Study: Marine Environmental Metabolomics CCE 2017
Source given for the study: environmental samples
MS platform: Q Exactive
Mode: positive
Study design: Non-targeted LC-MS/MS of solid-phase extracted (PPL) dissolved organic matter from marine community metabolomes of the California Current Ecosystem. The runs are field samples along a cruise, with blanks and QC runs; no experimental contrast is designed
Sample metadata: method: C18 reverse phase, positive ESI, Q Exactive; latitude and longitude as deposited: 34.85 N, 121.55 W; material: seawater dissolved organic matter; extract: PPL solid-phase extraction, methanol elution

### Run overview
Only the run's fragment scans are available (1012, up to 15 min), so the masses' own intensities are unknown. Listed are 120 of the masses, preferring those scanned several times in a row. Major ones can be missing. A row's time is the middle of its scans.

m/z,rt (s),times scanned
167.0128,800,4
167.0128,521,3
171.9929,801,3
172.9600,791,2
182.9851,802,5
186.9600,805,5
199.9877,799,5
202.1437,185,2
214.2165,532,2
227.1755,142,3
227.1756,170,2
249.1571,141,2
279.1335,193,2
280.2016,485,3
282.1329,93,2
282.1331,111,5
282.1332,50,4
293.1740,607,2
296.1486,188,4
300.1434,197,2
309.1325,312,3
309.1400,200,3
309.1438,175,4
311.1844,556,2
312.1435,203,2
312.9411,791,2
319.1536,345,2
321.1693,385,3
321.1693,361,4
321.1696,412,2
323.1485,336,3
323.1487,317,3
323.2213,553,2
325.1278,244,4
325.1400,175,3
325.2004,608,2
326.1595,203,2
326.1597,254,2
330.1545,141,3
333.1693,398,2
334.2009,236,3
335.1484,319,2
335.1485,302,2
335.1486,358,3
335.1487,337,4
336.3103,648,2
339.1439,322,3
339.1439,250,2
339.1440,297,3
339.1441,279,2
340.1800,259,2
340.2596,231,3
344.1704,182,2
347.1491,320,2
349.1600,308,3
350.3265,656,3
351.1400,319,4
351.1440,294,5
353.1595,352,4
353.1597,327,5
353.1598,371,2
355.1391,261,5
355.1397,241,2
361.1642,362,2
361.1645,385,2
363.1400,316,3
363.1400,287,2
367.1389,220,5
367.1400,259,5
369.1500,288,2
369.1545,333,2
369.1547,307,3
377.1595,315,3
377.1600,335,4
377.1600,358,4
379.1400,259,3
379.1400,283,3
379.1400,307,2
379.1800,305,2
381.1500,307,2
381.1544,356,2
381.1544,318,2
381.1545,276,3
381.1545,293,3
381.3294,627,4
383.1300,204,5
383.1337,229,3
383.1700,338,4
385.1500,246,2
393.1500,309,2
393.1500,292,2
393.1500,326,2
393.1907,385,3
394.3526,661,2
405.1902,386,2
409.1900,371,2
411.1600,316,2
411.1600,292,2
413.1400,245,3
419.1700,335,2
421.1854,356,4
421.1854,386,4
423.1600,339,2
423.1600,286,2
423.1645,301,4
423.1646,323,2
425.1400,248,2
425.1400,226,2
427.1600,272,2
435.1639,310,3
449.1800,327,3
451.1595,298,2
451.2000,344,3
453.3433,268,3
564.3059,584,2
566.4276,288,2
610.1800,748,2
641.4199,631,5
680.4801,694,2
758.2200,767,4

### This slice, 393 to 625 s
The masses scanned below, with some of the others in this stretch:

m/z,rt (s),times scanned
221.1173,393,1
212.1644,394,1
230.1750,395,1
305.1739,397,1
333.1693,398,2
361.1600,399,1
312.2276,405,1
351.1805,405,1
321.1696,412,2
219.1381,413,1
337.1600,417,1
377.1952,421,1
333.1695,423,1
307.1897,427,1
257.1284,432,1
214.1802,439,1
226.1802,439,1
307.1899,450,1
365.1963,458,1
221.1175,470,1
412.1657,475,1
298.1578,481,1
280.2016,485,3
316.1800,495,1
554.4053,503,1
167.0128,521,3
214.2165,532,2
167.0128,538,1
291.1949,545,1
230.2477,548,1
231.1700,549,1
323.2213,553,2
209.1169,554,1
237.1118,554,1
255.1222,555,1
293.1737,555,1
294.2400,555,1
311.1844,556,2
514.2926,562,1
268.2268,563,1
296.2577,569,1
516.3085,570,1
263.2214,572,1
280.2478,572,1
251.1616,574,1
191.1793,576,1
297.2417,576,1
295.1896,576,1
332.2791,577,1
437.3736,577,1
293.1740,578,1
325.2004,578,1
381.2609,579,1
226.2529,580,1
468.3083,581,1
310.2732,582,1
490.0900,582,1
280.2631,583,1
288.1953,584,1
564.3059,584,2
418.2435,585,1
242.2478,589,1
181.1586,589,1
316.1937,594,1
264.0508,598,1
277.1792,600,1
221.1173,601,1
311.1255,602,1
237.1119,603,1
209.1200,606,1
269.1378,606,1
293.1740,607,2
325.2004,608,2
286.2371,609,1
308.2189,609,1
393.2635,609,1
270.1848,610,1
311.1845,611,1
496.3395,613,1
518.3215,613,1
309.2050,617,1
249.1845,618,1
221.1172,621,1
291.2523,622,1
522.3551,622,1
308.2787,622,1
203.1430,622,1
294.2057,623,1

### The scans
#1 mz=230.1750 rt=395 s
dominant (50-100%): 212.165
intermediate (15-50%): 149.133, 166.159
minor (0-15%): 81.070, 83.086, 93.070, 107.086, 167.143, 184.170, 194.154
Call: Ion C12H24NO3+, likely [M+H]+ of C12H23NO3; structure open. Estimated probability 0.98. Class: Fatty Acyls.
Assigned peaks: 212.165: C12H22NO2+ | 194.154: C12H20NO+ | 184.170: C11H22NO+ | 167.143: C11H19O+ | 166.159: C11H20N+ | 149.133: C11H17+ | 107.086: C8H11+ | 93.070: C7H9+ | 83.086: C6H11+ | 81.070: C6H9+
Ranked candidates for C12H23NO3 [M+H]+: 12-amino-12-oxododecanoic acid, NC(=O)CCCCCCCCCCC(=O)O (in silico) 0.21 | not listed 0.79

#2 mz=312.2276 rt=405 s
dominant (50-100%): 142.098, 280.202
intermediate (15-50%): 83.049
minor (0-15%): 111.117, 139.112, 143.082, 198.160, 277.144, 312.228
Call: Mass differences fit CH4O to 280.202. Tentative formulas, best first: C16H30N3O3+ 0.79. Top candidate: [M+H]+ of C16H29N3O3. Under C16H30N3O3+: fragment formulas: 280.202 C15H26N3O2+, 198.160 C10H20N3O+, 142.098 C6H12N3O+, 139.112 C9H15O+, 111.117 C8H15+, 83.049 C5H7O+. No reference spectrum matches.

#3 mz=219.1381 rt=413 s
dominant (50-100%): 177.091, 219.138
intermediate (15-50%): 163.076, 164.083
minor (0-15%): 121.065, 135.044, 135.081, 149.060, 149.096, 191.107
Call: Ion formula C14H19O2+; adduct and structure open. Estimated probability 0.99.
Assigned peaks: 219.138: C14H19O2+ precursor | 191.107: C12H15O2+ | 177.091: C11H13O2+ | 164.083: C10H12O2+• | 163.076: C10H11O2+ | 149.096: C10H13O+ | 149.060: C9H9O2+ | 121.065: C8H9O+
Ranked candidates for C14H18O2 [M+H]+: 2,2,7,7-tetramethyl-3,6-dihydrofuro[3,2-g][1]benzofuran, CC1(C)Cc2ccc3c(c2O1)OC(C)(C)C3 0.06 | 3,8-dimethyl-2,3,4,7,8,9-hexahydropyrano[2,3-g]chromene, CC1COc2cc3c(cc2C1)OCC(C)C3 0.05 | 2,2-dimethyl-7-(2-methylprop-2-enoxy)-3H-1-benzofuran, C=C(C)COc1cccc2c1OC(C)(C)C2 0.04 | not listed 0.85

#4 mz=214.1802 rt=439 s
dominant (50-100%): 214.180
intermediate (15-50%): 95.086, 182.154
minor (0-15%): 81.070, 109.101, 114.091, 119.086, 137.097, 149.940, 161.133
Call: Ion formula C12H24NO2+; adduct and structure open. Estimated probability 0.99.
Assigned peaks: 214.180: C12H24NO2+ precursor | 182.154: C11H20NO+ | 161.133: C12H17+ | 137.097: C9H13O+ | 119.086: C9H11+ | 114.091: C6H12NO+ | 109.101: C8H13+ | 95.086: C7H11+ | 81.070: C6H9+

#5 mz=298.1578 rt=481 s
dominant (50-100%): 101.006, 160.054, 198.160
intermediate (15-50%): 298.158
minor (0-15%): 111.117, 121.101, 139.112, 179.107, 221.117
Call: Tentative formulas, best first: C14H24N3O2S+ 0.76. Top candidate: [M+H]+ of C14H23N3O2S. Under C14H24N3O2S+: peaks explained: 198.160 C10H20N3O+, 179.107 C11H15O2+, 160.054 C5H10N3OS+, 139.112 C9H15O+, 111.117 C8H15+, 101.006 C4H5OS+. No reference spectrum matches.

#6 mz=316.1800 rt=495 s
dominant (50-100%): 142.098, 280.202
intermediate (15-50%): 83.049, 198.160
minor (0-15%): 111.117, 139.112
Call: By mass alone: 142.098 C6H12N3O+, 83.049 C5H7O+. Formula: undetermined. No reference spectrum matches.

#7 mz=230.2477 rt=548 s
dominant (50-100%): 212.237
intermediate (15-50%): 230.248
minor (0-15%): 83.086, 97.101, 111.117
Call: Ion C14H32NO+, likely [M+H]+ of C14H31NO; structure open. Estimated probability 0.99.
Assigned peaks: 230.248: C14H32NO+ precursor | 212.237: C14H30N+ | 97.101: C7H13+ | 83.086: C6H11+

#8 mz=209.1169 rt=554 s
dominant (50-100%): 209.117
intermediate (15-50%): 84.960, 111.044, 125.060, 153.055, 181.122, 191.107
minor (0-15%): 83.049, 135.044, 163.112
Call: Ion formula C12H17O3+; adduct and structure open. Estimated probability 0.99.
Assigned peaks: 209.117: C12H17O3+ precursor | 191.107: C12H15O2+ | 181.122: C11H17O2+ | 163.112: C11H15O+ | 153.055: C8H9O3+ | 135.044: C8H7O2+ | 125.060: C7H9O2+ | 111.044: C6H7O2+ | 83.049: C5H7O+

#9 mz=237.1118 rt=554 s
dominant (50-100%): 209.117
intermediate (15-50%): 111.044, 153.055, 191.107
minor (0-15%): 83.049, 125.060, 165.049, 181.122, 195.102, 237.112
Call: Ion formula C13H17O4+; adduct and structure open. Estimated probability 0.99.
Assigned peaks: 237.112: C13H17O4+ precursor | 209.117: C12H17O3+ | 195.102: C11H15O3+ | 191.107: C12H15O2+ | 181.122: C11H17O2+ | 153.055: C8H9O3+ | 125.060: C7H9O2+ | 111.044: C6H7O2+ | 83.049: C5H7O+

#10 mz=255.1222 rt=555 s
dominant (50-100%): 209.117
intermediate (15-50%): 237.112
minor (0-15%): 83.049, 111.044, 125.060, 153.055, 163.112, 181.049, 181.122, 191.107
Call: Ion formula C13H19O5+; adduct and structure open. Estimated probability 1.00.
Assigned peaks: 237.112: C13H17O4+ | 209.117: C12H17O3+ | 191.107: C12H15O2+ | 181.122: C11H17O2+ | 181.049: C9H9O4+ | 153.055: C8H9O3+ | 111.044: C6H7O2+

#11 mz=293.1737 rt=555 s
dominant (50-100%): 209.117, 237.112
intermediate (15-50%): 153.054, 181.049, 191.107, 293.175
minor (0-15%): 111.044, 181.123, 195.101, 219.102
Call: Ion formula C17H25O4+; adduct and structure open. Estimated probability 0.99.
Assigned peaks: 293.175: C17H25O4+ precursor | 237.112: C13H17O4+ | 219.102: C13H15O3+ | 209.117: C12H17O3+ | 195.101: C11H15O3+ | 191.107: C12H15O2+ | 181.123: C11H17O2+ | 181.049: C9H9O4+ | 153.054: C8H9O3+ | 111.044: C6H7O2+

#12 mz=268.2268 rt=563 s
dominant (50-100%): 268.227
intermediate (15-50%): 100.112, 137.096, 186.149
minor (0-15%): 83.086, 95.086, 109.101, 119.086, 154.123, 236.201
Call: Ion formula C16H30NO2+; adduct and structure open. Estimated probability 1.00.
Assigned peaks: 268.227: C16H30NO2+ precursor | 236.201: C15H26NO+ | 186.149: C10H20NO2+ | 154.123: C9H16NO+ | 137.096: C9H13O+ | 119.086: C9H11+ | 109.101: C8H13+ | 100.112: C6H14N+ | 95.086: C7H11+ | 83.086: C6H11+

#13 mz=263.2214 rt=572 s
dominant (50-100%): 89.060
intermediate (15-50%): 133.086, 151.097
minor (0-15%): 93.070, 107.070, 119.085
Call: Ion formula C14H31O4+; adduct and structure open. Estimated probability 1.00. Class: Organooxygen compounds.
Assigned peaks: 151.097: C6H15O4+ | 107.070: C4H11O3+

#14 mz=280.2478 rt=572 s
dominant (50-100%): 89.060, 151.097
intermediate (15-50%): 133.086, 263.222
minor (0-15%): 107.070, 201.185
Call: Ion C14H34NO4+, likely [M+NH4]+ of C14H30O4; structure open. Estimated probability 0.99. Class: Organooxygen compounds.
Assigned peaks: 263.222: C14H31O4+ | 151.097: C6H15O4+ | 107.070: C4H11O3+
Ranked candidates for C14H30O4 [M+NH4]+: 2-[2-(2-octoxyethoxy)ethoxy]ethanol, CCCCCCCCOCCOCCOCCO 0.43 | not listed 0.57

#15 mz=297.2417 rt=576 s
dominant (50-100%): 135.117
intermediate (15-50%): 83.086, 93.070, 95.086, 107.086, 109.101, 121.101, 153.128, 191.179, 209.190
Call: Ion formula C18H33O3+; adduct and structure open. Estimated probability 1.00.
Assigned peaks: 209.190: C14H25O+ | 191.179: C14H23+ | 153.128: C10H17O+ | 135.117: C10H15+ | 121.101: C9H13+ | 109.101: C8H13+ | 107.086: C8H11+ | 95.086: C7H11+ | 93.070: C7H9+ | 83.086: C6H11+

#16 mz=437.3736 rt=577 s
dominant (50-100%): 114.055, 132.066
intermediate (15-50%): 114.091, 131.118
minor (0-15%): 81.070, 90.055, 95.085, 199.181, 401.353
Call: Tentative composition C26H49N2O3+. Estimated probability 0.58.
Assigned peaks: 401.353: C26H45N2O+ | 199.181: C11H23N2O+ | 132.066: C5H10NO3+ | 131.118: C6H15N2O+ | 114.091: C6H12NO+ | 114.055: C5H8NO2+ | 90.055: C3H8NO2+ | 81.070: C6H9+

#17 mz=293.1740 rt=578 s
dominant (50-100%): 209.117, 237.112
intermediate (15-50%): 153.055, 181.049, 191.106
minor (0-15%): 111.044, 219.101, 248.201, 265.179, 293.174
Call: Ion formula C17H25O4+; adduct and structure open. Estimated probability 0.99.
Assigned peaks: 293.174: C17H25O4+ precursor | 265.179: C16H25O3+ | 237.112: C13H17O4+ | 219.101: C13H15O3+ | 209.117: C12H17O3+ | 191.106: C12H15O2+ | 181.049: C9H9O4+ | 153.055: C8H9O3+ | 111.044: C6H7O2+

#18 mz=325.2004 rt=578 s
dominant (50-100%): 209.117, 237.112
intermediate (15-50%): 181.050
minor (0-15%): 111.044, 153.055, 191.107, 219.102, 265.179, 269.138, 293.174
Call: Ion C18H29O5+, likely [M+H]+ of C18H28O5; structure open. Estimated probability 0.83.
Assigned peaks: 293.174: C17H25O4+ | 269.138: C14H21O5+ | 265.179: C16H25O3+ | 237.112: C13H17O4+ | 209.117: C12H17O3+ | 191.107: C12H15O2+ | 181.050: C9H9O4+ | 153.055: C8H9O3+ | 111.044: C6H7O2+

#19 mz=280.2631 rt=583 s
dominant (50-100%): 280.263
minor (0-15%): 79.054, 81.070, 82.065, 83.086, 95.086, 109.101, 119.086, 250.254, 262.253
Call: Ion formula C18H34NO+; adduct and structure open. Estimated probability 0.98.
Assigned peaks: 280.263: C18H34NO+ precursor | 262.253: C18H32N+ | 250.254: C17H32N+ | 119.086: C9H11+ | 109.101: C8H13+ | 95.086: C7H11+ | 83.086: C6H11+ | 82.065: C5H8N+ | 81.070: C6H9+ | 79.054: C6H7+

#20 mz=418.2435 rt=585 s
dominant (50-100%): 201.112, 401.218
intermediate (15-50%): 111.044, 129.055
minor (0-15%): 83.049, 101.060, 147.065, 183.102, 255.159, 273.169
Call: Ion formula C20H36NO8+; adduct and structure open. Estimated probability 1.00. Class: Carboxylic acids and derivatives.
Assigned peaks: 401.218: C20H33O8+ | 273.169: C14H25O5+ | 255.159: C14H23O4+ | 201.112: C10H17O4+ | 183.102: C10H15O3+ | 147.065: C6H11O4+ | 129.055: C6H9O3+ | 111.044: C6H7O2+ | 101.060: C5H9O2+

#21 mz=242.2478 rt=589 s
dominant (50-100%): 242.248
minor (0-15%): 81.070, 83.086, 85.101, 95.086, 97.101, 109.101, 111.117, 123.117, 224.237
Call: Ion C15H32NO+, likely [M+H]+ of C15H31NO; structure open. Estimated probability 0.95.
Assigned peaks: 242.248: C15H32NO+ precursor | 224.237: C15H30N+ | 123.117: C9H15+ | 111.117: C8H15+ | 109.101: C8H13+ | 97.101: C7H13+ | 95.086: C7H11+ | 85.101: C6H13+ | 83.086: C6H11+ | 81.070: C6H9+
Ranked candidates for C15H31NO [M+H]+: 2-aminopentadec-4-en-1-ol, CCCCCCCCCCC=CCC(N)CO 0.31 | 15-aminopentadecan-2-one, CC(=O)CCCCCCCCCCCCCN 0.20 | not listed 0.49

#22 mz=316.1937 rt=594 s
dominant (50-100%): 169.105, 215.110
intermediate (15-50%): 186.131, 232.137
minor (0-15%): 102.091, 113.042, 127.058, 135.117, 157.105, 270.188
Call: Ion C16H30NO3S+, likely [M+H]+ of C16H29NO3S; structure open. Estimated probability 0.94.
Assigned peaks: 270.188: C15H28NOS+ | 232.137: C11H22NO2S+ | 215.110: C11H19O2S+ | 186.131: C10H20NS+ | 169.105: C10H17S+ | 157.105: C9H17S+ | 135.117: C10H15+ | 127.058: C7H11S+ | 113.042: C6H9S+ | 102.091: C5H12NO+

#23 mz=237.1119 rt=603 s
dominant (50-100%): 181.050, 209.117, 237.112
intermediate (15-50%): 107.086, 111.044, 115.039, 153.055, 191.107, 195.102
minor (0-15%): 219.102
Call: Ion formula C13H17O4+; adduct and structure open. Estimated probability 0.99.
Assigned peaks: 237.112: C13H17O4+ precursor | 219.102: C13H15O3+ | 209.117: C12H17O3+ | 195.102: C11H15O3+ | 191.107: C12H15O2+ | 181.050: C9H9O4+ | 153.055: C8H9O3+ | 115.039: C5H7O3+ | 111.044: C6H7O2+ | 107.086: C8H11+

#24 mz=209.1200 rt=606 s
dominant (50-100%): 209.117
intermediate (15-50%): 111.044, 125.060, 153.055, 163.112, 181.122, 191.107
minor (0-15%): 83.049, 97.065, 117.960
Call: Ion formula C12H17O3+; adduct and structure open. Estimated probability 0.92.
Assigned peaks: 209.117: C12H17O3+ precursor | 191.107: C12H15O2+ | 181.122: C11H17O2+ | 163.112: C11H15O+ | 153.055: C8H9O3+ | 125.060: C7H9O2+ | 111.044: C6H7O2+ | 97.065: C6H9O+ | 83.049: C5H7O+

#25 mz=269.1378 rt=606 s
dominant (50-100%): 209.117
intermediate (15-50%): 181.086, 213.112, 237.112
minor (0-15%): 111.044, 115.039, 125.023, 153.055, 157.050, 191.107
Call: Ion formula C14H21O5+; adduct and structure open. Estimated probability 1.00.
Assigned peaks: 237.112: C13H17O4+ | 213.112: C11H17O4+ | 209.117: C12H17O3+ | 191.107: C12H15O2+ | 181.086: C10H13O3+ | 157.050: C7H9O4+ | 153.055: C8H9O3+ | 125.023: C6H5O3+ | 115.039: C5H7O3+ | 111.044: C6H7O2+

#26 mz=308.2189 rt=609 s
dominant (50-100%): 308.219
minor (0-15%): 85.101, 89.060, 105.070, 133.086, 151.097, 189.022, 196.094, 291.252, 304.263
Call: Ion formula C16H31NNaO3+; adduct and structure open. This ion alone may not settle the call. Estimated probability 0.94.
Assigned peaks: 308.219: C16H31NNaO3+ precursor | 196.094: C8H15NNaO3+ | 85.101: C6H13+

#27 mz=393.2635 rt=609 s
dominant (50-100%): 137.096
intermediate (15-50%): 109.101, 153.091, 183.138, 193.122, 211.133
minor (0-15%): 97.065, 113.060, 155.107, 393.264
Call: Ion formula C23H37O5+; adduct and structure open. Estimated probability 0.99.
Assigned peaks: 393.264: C23H37O5+ precursor | 211.133: C12H19O3+ | 193.122: C12H17O2+ | 183.138: C11H19O2+ | 155.107: C9H15O2+ | 153.091: C9H13O2+ | 137.096: C9H13O+ | 113.060: C6H9O2+ | 109.101: C8H13+ | 97.065: C6H9O+

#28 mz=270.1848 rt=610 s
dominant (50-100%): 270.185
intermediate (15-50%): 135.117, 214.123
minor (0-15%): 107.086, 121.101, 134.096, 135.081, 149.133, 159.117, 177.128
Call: Ion C18H24NO+, likely [M+H]+ of C18H23NO; structure open. Estimated probability 0.91.
Assigned peaks: 270.185: C18H24NO+ precursor | 214.123: C14H16NO+ | 177.128: C12H17O+ | 159.117: C12H15+ | 149.133: C11H17+ | 135.117: C10H15+ | 135.081: C9H11O+ | 134.096: C9H12N+ | 121.101: C9H13+ | 107.086: C8H11+

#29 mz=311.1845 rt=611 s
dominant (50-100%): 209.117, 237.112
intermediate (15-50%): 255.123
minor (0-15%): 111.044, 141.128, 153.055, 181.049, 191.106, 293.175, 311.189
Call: Ion C17H27O5+, likely [M+H]+ of C17H26O5; structure open. Estimated probability 0.83.
Assigned peaks: 311.189: C17H27O5+ precursor | 293.175: C17H25O4+ | 255.123: C13H19O5+ | 237.112: C13H17O4+ | 209.117: C12H17O3+ | 191.106: C12H15O2+ | 181.049: C9H9O4+ | 153.055: C8H9O3+

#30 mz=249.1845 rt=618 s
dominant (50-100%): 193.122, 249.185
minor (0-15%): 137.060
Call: Likely 3',5'-Bis(tert-butyl)-4'-hydroxyacetophenone, CC(=O)c1cc(C(C)(C)C)c(O)c(C(C)(C)C)c1 (C16H24O2, [M+H]+). Estimated probability 0.86.
Assigned peaks: 249.185: C16H25O2+ precursor | 193.122: C12H17O2+ | 137.060: C8H9O2+
Ranked candidates for C16H24O2 [M+H]+: 3',5'-Bis(tert-butyl)-4'-hydroxyacetophenone, CC(=O)c1cc(C(C)(C)C)c(O)c(C(C)(C)C)c1 0.86 | 1-(3,5-dibutyl-4-hydroxyphenyl)ethanone, CCCCc1cc(C(C)=O)cc(CCCC)c1O 0.04 | not listed 0.10

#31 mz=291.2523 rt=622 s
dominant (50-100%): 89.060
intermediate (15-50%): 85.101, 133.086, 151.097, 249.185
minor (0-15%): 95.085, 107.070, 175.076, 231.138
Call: Ion C16H35O4+, likely [M+H]+ of C16H34O4; structure open. Estimated probability 0.97. Class: Organooxygen compounds.
Assigned peaks: 151.097: C6H15O4+ | 107.070: C4H11O3+ | 85.101: C6H13+

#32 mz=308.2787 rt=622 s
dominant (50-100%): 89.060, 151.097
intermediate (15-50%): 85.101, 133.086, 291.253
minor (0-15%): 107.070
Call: Elutes with scan 31, and the two masses fit one molecule, C16H34O4, as [M+H]+ there and [M+NH4]+ here. Tentatively 2-[2-(2-decoxyethoxy)ethoxy]ethanol, CCCCCCCCCCOCCOCCOCCO or a related isomer (C16H34O4, [M+NH4]+). Estimated probability 0.56. Class: Organooxygen compounds.
Assigned peaks: 291.253: C16H35O4+ | 151.097: C6H15O4+ | 85.101: C6H13+

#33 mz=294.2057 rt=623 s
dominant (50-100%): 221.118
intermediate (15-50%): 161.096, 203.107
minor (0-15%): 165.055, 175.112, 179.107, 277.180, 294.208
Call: Ion formula C17H28NO3+; adduct and structure open. Estimated probability 1.00. Class: Benzene and substituted derivatives.
Assigned peaks: 294.208: C17H28NO3+ precursor | 221.118: C13H17O3+ | 179.107: C11H15O2+ | 175.112: C12H15O+ | 165.055: C9H9O3+ | 161.096: C11H13O+

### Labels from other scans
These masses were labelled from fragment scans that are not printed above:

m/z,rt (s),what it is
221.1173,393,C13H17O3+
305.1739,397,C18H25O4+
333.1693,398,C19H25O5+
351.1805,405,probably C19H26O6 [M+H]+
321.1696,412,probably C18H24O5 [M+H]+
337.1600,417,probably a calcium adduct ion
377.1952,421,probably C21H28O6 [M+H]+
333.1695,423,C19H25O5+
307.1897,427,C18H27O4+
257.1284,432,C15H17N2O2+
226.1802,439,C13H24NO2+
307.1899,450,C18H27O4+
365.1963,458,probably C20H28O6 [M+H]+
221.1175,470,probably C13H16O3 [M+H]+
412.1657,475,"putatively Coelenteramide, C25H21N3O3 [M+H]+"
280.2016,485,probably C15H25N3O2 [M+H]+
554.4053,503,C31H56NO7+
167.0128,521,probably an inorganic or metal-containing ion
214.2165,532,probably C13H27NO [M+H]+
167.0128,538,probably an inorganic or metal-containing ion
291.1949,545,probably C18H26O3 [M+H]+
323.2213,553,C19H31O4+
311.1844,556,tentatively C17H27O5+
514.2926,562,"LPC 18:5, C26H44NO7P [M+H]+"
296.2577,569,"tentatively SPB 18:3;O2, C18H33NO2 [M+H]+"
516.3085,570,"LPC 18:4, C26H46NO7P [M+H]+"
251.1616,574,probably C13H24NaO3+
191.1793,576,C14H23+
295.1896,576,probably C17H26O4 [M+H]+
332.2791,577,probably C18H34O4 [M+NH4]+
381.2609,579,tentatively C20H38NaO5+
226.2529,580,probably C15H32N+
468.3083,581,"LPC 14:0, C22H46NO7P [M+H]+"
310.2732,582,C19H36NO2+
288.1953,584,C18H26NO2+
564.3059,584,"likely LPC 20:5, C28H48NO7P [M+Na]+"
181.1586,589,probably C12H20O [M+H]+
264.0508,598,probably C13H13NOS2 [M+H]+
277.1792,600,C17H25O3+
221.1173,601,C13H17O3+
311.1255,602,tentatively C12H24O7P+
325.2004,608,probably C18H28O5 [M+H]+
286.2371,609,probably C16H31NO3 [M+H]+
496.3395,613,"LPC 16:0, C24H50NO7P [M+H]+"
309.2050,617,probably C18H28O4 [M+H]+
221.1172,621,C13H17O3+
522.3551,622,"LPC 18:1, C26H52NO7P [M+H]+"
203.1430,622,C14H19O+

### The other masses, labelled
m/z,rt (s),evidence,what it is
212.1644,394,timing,probably [M+H-H2O]+ of the molecule that gives 230.1750 (C12H23NO3)
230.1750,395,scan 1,probably C12H23NO3 [M+H]+
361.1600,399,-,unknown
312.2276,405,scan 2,unknown
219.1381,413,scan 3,C14H19O2+
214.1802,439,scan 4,C12H24NO2+
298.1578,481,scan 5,unknown
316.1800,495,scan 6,unknown
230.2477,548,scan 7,probably C14H31NO [M+H]+
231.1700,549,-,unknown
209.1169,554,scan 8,C12H17O3+
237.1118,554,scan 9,C13H17O4+
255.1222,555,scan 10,C13H19O5+
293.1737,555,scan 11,C17H25O4+
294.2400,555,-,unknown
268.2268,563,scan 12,C16H30NO2+
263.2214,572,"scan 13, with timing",probably [M+H]+ of the molecule that gives 280.2478 (C14H30O4)
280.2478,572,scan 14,probably C14H30O4 [M+NH4]+
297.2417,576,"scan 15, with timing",probably [M+H-H2O]+ of the molecule that gives 332.2791 (C18H34O4)
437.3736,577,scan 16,tentatively C26H49N2O3+
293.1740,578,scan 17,C17H25O4+
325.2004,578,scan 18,probably C18H28O5 [M+H]+
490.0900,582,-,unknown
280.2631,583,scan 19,C18H34NO+
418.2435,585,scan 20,C20H36NO8+
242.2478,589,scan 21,probably C15H31NO [M+H]+
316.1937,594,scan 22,probably C16H29NO3S [M+H]+
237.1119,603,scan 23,C13H17O4+
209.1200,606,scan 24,C12H17O3+
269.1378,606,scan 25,C14H21O5+
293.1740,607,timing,probably [M+H-H2O]+ of the molecule that gives 311.1845 (C17H26O5)
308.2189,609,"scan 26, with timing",probably [M+Na]+ of the molecule that gives 286.2371 (C16H31NO3)
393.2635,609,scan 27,C23H37O5+
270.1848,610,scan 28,probably C18H23NO [M+H]+
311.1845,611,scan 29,probably C17H26O5 [M+H]+
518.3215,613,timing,probably [M+Na]+ of the molecule that gives 496.3395 (LPC 16:0)
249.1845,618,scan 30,"likely 3',5'-Bis(tert-butyl)-4'-hydroxyacetophenone, C16H24O2 [M+H]+, usually a lab contaminant"
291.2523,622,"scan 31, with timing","probably [M+H]+ of the molecule that gives 308.2787 (tentatively 2-[2-(2-decoxyethoxy)ethoxy]ethanol or an isomer), usually a lab contaminant"
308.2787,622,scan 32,"tentatively 2-[2-(2-decoxyethoxy)ethoxy]ethanol or an isomer, C16H34O4 [M+NH4]+, usually a lab contaminant"
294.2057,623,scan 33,C17H28NO3+

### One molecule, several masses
- At 395 s, 2 masses probably come from one molecule, C12H23NO3: 230.1750 [M+H]+ and 212.1644 [M+H-H2O]+.
- At 572 s, 2 masses probably come from one molecule, C14H30O4: 280.2478 [M+NH4]+ and 263.2214 [M+H]+.
- At 577 s, 2 masses probably come from one molecule, C18H34O4: 332.2791 [M+NH4]+ and 297.2417 [M+H-H2O]+.
- At 609 s, 2 masses probably come from one molecule, C16H31NO3: 286.2371 [M+H]+ and 308.2189 [M+Na]+.
- At 611 s, 2 masses probably come from one molecule, C17H26O5: 311.1845 [M+H]+ and 293.1740 [M+H-H2O]+.
- At 613 s, 2 masses probably come from one molecule, LPC 16:0 (C24H50NO7P): 496.3395 [M+H]+ and 518.3215 [M+Na]+.
- At 622 s, 2 masses probably come from one molecule, tentatively 2-[2-(2-decoxyethoxy)ethoxy]ethanol or an isomer (C16H34O4), usually a lab contaminant: 308.2787 [M+NH4]+ and 291.2523 [M+H]+.